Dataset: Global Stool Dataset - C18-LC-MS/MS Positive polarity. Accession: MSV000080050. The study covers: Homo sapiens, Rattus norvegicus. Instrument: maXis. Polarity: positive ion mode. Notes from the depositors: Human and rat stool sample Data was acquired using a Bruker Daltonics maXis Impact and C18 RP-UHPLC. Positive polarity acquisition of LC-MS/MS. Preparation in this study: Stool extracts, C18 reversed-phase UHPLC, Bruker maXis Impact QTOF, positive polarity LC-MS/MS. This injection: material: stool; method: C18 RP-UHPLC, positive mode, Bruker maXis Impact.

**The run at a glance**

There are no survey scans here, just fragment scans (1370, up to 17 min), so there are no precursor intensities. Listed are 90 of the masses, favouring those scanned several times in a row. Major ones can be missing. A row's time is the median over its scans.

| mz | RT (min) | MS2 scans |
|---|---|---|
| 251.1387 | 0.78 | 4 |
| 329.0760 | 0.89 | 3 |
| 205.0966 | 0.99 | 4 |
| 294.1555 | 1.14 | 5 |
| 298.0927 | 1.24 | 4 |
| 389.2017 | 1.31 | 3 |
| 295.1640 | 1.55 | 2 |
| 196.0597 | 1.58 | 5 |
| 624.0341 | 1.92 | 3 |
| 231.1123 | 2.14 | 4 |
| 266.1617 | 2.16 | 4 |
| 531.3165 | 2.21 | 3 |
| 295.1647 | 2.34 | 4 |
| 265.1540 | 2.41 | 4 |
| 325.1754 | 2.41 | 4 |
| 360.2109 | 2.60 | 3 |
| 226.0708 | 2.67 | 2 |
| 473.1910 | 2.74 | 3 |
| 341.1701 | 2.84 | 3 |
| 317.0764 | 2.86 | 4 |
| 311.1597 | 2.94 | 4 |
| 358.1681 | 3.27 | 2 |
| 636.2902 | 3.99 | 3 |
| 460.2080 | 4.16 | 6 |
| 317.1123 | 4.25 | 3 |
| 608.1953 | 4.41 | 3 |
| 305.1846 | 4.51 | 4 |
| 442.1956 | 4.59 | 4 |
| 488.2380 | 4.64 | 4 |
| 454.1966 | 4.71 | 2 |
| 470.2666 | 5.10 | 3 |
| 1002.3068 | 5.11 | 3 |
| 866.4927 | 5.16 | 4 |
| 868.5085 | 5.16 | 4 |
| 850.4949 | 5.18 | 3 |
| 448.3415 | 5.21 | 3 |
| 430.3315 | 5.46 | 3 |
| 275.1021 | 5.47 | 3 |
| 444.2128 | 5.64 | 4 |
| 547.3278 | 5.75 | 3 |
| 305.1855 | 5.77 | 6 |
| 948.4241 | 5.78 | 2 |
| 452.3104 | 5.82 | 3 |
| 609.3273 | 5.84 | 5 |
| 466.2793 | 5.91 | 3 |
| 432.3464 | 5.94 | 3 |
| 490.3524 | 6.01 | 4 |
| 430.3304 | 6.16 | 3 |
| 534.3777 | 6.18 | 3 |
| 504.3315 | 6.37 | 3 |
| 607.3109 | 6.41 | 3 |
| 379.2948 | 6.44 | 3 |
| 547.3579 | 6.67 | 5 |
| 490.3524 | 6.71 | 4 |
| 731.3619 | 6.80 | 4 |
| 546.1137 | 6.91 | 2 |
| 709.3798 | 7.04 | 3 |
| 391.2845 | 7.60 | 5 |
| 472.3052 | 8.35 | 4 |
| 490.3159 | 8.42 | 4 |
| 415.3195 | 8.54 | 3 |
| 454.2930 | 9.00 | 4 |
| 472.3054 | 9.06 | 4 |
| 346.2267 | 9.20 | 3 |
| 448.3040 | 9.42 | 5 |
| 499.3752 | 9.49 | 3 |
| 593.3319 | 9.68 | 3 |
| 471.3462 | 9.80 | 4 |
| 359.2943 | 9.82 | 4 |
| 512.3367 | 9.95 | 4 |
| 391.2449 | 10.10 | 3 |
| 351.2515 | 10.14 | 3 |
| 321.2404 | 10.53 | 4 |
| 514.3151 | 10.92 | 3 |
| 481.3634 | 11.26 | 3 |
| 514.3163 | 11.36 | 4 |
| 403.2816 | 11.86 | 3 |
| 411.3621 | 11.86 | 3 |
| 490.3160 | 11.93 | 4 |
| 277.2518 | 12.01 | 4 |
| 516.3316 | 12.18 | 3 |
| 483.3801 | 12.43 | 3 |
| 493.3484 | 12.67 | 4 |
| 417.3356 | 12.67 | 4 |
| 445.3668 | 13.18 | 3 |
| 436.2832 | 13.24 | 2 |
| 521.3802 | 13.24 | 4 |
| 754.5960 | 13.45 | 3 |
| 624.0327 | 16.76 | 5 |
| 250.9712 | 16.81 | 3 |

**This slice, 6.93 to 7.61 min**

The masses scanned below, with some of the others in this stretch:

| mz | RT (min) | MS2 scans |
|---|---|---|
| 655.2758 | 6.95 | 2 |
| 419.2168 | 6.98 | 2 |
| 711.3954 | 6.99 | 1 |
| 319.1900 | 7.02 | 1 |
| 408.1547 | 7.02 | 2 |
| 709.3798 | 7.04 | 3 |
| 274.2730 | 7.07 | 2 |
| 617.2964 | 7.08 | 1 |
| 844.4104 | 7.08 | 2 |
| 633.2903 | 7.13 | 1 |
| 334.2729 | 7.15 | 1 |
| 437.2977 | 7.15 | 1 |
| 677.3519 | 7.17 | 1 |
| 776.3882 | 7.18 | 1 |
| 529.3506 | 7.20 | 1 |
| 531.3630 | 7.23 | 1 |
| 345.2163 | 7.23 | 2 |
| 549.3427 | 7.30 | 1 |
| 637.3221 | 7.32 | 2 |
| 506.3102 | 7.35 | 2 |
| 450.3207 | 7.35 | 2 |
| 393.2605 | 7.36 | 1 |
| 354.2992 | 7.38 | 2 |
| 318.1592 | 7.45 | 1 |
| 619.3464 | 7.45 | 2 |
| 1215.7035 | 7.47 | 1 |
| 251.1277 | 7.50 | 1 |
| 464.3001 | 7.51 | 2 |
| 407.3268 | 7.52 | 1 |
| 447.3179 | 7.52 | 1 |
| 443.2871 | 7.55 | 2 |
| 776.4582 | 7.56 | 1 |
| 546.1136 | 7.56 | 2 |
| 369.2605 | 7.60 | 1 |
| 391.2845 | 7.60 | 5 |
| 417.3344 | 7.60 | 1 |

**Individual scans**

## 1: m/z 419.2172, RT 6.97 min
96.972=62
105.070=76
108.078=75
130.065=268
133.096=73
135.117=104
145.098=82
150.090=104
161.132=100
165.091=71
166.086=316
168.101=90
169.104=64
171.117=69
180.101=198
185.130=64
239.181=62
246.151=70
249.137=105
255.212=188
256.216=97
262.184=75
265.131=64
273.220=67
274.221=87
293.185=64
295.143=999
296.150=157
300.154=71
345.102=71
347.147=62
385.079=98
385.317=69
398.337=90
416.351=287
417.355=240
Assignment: Low-mass fragments fit 171.117 C13H15+, 166.086 C9H12NO2+, 165.091 C10H13O2+, 161.132 C12H17+, 135.117 C10H15+, 133.096 C5H13N2O2+, 130.065 C9H8N+, 105.070 C8H9+. Often a marker: 130.065 (indole methylene); isomers are possible. No confident formula. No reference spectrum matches.

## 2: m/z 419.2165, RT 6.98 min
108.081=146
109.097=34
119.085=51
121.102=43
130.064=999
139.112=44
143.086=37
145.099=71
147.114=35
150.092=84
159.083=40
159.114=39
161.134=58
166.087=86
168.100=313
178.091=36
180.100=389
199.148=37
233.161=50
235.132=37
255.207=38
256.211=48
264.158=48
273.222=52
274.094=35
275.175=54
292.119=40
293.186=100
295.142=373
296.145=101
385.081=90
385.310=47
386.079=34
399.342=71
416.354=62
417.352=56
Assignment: Low-mass fragments fit 130.064 C9H8N+, 119.085 C9H11+, 108.081 C7H10N+. Often a marker: 130.064 (indole methylene); isomers are possible. No confident formula. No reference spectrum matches.

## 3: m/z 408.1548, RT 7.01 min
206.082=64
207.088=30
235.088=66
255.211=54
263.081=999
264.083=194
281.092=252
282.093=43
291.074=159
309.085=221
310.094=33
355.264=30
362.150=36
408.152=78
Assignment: Ion C22H22N3O5+, likely [M+H]+ of C22H21N3O5; structure open.
Peak formulas, by exact mass: m/z 408.152 precursor; m/z 309.085 C17H13N2O4+; m/z 291.074 C17H11N2O3+; m/z 281.092 C16H13N2O3+; m/z 263.081 C16H11N2O2+; m/z 206.082 C11H12NO3+
Possible structures for C22H21N3O5 [M+H]+ (probability): CC(C)C(NC(=O)c1cc2c([nH]c3ccccc32)c(-c2ccc(CO)o2)n1)C(=O)O (in silico) (0.21); something else (0.79)

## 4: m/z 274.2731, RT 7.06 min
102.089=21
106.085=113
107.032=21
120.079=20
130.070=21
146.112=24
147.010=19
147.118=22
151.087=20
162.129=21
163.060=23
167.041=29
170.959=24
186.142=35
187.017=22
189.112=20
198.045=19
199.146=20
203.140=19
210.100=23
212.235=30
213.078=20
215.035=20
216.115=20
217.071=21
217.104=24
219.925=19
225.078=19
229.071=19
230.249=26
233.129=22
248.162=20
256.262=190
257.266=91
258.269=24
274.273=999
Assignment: Ion formula C16H36NO2+; adduct and structure open.

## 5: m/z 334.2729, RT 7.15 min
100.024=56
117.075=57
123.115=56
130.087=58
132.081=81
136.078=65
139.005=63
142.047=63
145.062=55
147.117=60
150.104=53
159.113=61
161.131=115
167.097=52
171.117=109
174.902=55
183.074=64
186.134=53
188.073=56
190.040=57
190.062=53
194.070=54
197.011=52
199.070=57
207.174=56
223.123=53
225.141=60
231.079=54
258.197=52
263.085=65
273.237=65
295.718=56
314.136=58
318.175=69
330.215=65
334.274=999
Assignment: Ion formula C21H36NO2+; adduct and structure open.

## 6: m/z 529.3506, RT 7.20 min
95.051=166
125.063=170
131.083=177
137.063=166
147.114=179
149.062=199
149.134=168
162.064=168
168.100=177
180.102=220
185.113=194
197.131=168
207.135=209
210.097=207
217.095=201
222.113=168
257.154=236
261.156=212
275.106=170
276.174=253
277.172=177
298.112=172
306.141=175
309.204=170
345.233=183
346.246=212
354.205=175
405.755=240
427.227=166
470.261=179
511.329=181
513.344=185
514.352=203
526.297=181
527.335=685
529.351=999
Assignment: No confident formula. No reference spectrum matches.

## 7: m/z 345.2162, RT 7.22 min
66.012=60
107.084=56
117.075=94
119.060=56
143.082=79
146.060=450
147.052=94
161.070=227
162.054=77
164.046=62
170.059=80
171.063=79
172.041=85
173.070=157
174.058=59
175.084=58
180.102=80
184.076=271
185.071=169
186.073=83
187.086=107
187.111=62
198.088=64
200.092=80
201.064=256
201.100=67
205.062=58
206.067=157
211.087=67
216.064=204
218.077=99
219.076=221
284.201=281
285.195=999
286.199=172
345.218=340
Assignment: Ion C20H29N2O3+, likely [M+H]+ of C20H28N2O3; structure open.
Peak formulas, by exact mass: m/z 345.218 precursor; m/z 285.195 C18H25N2O+; m/z 284.201 C19H26NO+; m/z 219.076 C11H11N2O3+; m/z 216.064 C12H10NO3+; m/z 187.111 C13H15O+; m/z 187.086 C11H11N2O+; m/z 185.071 C11H9N2O+; m/z 184.076 C12H10NO+; m/z 173.070 C10H9N2O+; m/z 170.059 C11H8NO+; m/z 162.054 C9H8NO2+; m/z 161.070 C9H9N2O+; m/z 146.060 C9H8NO+; m/z 119.060 C7H7N2+

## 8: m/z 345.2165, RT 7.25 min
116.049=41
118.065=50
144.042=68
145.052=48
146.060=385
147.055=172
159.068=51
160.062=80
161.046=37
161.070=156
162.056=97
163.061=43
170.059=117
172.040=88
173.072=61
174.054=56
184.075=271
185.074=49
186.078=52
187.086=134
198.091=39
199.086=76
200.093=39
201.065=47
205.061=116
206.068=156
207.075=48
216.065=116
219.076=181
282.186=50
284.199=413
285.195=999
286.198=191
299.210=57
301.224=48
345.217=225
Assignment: Ion C20H29N2O3+, likely [M+H]+ of C20H28N2O3; structure open. A better scan would help confirm this.
Peak formulas, by exact mass: m/z 345.217 precursor; m/z 299.210 C19H27N2O+; m/z 285.195 C18H25N2O+; m/z 284.199 C19H26NO+; m/z 282.186 C19H24NO+; m/z 219.076 C11H11N2O3+; m/z 216.065 C12H10NO3+; m/z 207.075 C10H11N2O3+; m/z 206.068 C10H10N2O3+•; m/z 205.061 C10H9N2O3+; m/z 201.065 C11H9N2O2+; m/z 199.086 C12H11N2O+; m/z 187.086 C11H11N2O+; m/z 184.075 C12H10NO+; m/z 174.054 C10H8NO2+; m/z 170.059 C11H8NO+; m/z 161.070 C9H9N2O+; m/z 147.055 C8H7N2O+; m/z 146.060 C9H8NO+; m/z 118.065 C8H8N+; m/z 116.049 C8H6N+

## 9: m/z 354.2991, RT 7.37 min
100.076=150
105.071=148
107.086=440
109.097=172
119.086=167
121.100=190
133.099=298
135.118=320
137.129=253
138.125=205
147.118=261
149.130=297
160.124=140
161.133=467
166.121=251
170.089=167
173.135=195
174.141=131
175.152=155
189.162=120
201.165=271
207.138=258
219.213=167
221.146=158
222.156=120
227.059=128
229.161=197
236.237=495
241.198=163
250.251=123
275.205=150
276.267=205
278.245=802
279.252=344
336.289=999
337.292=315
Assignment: Ion formula C21H40NO3+; adduct and structure open. Some main peaks are unassigned, so the spectrum may be mixed.

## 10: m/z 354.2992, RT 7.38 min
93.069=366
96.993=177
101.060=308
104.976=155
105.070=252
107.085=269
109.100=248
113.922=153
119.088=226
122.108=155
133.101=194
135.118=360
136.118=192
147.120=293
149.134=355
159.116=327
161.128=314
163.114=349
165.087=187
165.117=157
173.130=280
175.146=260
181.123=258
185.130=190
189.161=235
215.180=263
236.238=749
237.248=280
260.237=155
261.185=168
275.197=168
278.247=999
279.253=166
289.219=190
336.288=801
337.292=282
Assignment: Ion formula C21H40NO3+; adduct and structure open.

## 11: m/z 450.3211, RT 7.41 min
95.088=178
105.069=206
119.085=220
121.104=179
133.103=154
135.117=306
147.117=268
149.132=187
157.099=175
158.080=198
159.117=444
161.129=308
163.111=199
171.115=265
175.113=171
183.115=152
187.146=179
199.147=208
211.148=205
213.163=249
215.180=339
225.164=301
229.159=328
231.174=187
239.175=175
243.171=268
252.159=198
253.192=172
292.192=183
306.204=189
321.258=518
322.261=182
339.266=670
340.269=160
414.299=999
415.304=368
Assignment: [M+H]+ of C26H43NO5. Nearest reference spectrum glycodeoxycholic acid, CC(CCC(=O)NCC(=O)O)C1CCC2C3CCC4CC(O)CCC4(C)C3CC(O)C12C; the fit is partial, so an isomer is as likely.
Peak formulas, by exact mass: m/z 414.299 C26H40NO3+; m/z 339.266 C24H35O+; m/z 321.258 C24H33+; m/z 252.159 C14H22NO3+; m/z 231.174 C16H23O+; m/z 229.159 C16H21O+; m/z 225.164 C17H21+; m/z 213.163 C16H21+; m/z 211.148 C16H19+; m/z 199.147 C15H19+; m/z 159.117 C12H15+; m/z 158.080 C7H12NO3+; m/z 149.132 C11H17+; m/z 147.117 C11H15+; m/z 135.117 C10H15+; m/z 119.085 C9H11+

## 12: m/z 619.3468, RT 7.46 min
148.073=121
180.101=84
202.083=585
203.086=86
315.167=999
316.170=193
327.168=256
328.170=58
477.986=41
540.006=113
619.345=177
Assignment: [M+Na]+ of C33H48N4O6, probably Stercobilinogen, CCC1C(=O)NC(Cc2[nH]c(Cc3[nH]c(CC4NC(=O)C(C)C4CC)c(C)c3CCC(=O)O)c(CCC(=O)O)c2C)C1C.
Peak formulas, by exact mass: m/z 619.345 precursor; m/z 315.167 C16H24N2NaO3+; m/z 202.083 C10H13NNaO2+; m/z 180.101 C10H14NO2+; m/z 148.073 C7H11NNaO+
Possible structures for C33H48N4O6 [M+Na]+ (probability): Stercobilinogen, CCC1C(=O)NC(Cc2[nH]c(Cc3[nH]c(CC4NC(=O)C(C)C4CC)c(C)c3CCC(=O)O)c(CCC(=O)O)c2C)C1C (0.71); something else (0.29)

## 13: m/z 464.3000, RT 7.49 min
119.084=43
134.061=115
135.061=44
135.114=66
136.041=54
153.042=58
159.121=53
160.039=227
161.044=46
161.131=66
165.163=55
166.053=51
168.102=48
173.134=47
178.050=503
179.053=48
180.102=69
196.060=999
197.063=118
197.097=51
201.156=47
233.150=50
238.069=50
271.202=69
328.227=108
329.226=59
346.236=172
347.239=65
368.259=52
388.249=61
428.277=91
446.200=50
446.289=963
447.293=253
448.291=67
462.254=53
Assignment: Ion formula probably C26H42NO6+.
Peak formulas, by exact mass: m/z 446.289 C26H40NO5+; m/z 428.277 C26H38NO4+; m/z 388.249 C23H34NO4+; m/z 368.259 C24H34NO2+; m/z 346.236 C21H32NO3+; m/z 329.226 C25H29+; m/z 328.227 C21H30NO2+; m/z 238.069 C11H12NO5+; m/z 196.060 C9H10NO4+; m/z 178.050 C9H8NO3+; m/z 168.102 C9H14NO2+; m/z 165.163 C12H21+; m/z 160.039 C9H6NO2+

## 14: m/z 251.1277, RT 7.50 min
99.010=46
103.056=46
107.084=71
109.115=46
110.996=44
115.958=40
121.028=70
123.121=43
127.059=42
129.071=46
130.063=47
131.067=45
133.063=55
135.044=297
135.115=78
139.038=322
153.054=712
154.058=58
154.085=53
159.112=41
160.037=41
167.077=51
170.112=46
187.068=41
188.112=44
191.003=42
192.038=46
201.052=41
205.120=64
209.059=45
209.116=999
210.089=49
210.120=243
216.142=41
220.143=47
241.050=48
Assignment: Neutral losses: C2H2O to 209.116. Tentative formulas, best first: C14H19O4+, score 0.92. Top candidate: [M+H]+ of C14H18O4. Assuming C14H19O4+: peaks explained: 209.116 C12H17O3+, 153.054 C8H9O3+, 139.038 C7H7O3+, 135.044 C8H7O2+, 121.028 C7H5O2+. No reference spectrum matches.

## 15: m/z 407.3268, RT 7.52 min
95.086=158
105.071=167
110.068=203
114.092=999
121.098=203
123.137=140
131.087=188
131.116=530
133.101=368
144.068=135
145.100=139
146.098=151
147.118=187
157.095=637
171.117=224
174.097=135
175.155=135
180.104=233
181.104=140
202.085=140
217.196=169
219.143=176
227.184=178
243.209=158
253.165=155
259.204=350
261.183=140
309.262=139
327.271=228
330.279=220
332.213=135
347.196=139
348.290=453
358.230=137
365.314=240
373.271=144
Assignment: Low-mass fragments fit 171.117 C13H15+, 145.100 C11H13+, 133.101 C10H13+, 114.092 C6H12NO+. No confident formula. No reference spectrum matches.

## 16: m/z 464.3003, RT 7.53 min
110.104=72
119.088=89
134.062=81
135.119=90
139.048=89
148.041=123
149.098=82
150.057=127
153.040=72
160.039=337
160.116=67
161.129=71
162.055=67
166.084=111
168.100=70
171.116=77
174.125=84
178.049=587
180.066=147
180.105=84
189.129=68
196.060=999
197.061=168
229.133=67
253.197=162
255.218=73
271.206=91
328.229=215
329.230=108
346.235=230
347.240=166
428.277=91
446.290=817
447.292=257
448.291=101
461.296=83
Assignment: Ion formula probably C26H42NO6+.
Peak formulas, by exact mass: m/z 446.290 C26H40NO5+; m/z 428.277 C26H38NO4+; m/z 347.240 C18H35O6+; m/z 346.235 C21H32NO3+; m/z 329.230 C18H33O5+; m/z 271.206 C19H27O+; m/z 196.060 C9H10NO4+; m/z 180.066 C9H10NO3+; m/z 178.049 C9H8NO3+; m/z 171.116 C13H15+; m/z 162.055 C9H8NO2+; m/z 160.039 C9H6NO2+; m/z 153.040 C4H9O6+

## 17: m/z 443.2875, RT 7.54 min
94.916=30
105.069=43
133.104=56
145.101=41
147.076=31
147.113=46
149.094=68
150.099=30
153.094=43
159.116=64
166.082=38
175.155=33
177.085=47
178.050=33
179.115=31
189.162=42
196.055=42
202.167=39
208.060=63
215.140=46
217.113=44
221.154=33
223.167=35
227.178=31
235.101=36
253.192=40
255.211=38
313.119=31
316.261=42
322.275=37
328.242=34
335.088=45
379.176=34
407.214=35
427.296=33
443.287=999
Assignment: Ion formula probably C26H39N2O4+. A better scan would help confirm this.

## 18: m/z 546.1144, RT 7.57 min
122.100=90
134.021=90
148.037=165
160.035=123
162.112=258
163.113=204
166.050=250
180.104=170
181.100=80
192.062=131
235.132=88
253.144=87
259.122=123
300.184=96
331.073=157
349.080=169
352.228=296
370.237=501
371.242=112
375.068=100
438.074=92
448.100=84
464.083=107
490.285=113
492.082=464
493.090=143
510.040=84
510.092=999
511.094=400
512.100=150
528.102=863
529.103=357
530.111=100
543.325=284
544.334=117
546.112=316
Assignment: Ion C27H20N3O10+, likely [M+H]+ of C27H19N3O10; structure open. A better scan would help confirm this.
Peak formulas, by exact mass: m/z 546.112 precursor; m/z 528.102 C27H18N3O9+; m/z 510.092 C27H16N3O8+; m/z 493.090 C27H15N3O7+•; m/z 492.082 C27H14N3O7+; m/z 464.083 C23H16N2O9+•; m/z 448.100 C24H18NO8+; m/z 349.080 C19H13N2O5+; m/z 259.122 C18H15N2+; m/z 181.100 C14H13+; m/z 166.050 C8H8NO3+; m/z 160.035 C4H6N3O4+

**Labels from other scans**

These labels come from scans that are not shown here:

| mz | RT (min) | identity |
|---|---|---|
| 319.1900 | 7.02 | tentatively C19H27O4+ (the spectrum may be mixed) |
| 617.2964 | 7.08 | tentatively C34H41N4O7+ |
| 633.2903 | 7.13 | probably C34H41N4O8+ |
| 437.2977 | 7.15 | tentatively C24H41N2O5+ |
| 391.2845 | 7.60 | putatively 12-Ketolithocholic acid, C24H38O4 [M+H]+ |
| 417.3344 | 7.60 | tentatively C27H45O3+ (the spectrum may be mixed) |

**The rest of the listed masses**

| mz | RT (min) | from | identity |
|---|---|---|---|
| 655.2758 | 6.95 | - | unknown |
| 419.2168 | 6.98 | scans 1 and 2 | unknown |
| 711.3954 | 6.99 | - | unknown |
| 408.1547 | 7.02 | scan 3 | probably C22H21N3O5 [M+H]+ |
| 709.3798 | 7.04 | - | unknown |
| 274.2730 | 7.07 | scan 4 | probably C16H36NO2+ |
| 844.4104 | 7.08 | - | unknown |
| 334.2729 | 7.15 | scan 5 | probably C21H36NO2+ |
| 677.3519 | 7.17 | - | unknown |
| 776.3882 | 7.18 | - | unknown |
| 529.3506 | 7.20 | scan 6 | unknown |
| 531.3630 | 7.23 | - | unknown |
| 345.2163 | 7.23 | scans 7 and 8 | probably C20H28N2O3 [M+H]+ |
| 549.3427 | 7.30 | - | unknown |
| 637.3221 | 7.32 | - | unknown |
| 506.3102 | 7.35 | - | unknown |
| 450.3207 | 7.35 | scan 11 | tentatively glycodeoxycholic acid or an isomer, C26H43NO5 [M+H]+ |
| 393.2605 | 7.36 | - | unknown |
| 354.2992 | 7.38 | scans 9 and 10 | probably C21H40NO3+ (the spectrum may be mixed) |
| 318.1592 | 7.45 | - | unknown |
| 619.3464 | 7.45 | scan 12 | likely Stercobilinogen, C33H48N4O6 [M+Na]+ |
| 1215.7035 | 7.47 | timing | probably [2M+Na]+ of the molecule that gives 619.3464 (likely Stercobilinogen) |
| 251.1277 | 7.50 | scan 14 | unknown |
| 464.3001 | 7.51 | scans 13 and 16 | tentatively C26H42NO6+ |
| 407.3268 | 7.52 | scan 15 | unknown |
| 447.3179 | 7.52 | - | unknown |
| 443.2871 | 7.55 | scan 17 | tentatively C26H39N2O4+ |
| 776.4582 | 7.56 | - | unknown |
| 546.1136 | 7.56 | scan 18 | probably C27H19N3O10 [M+H]+ |
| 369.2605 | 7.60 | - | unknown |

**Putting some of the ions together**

- At 7.45 min, 2 masses probably come from one molecule, likely Stercobilinogen (C33H48N4O6): 619.3464 [M+Na]+ and 1215.7035 [2M+Na]+.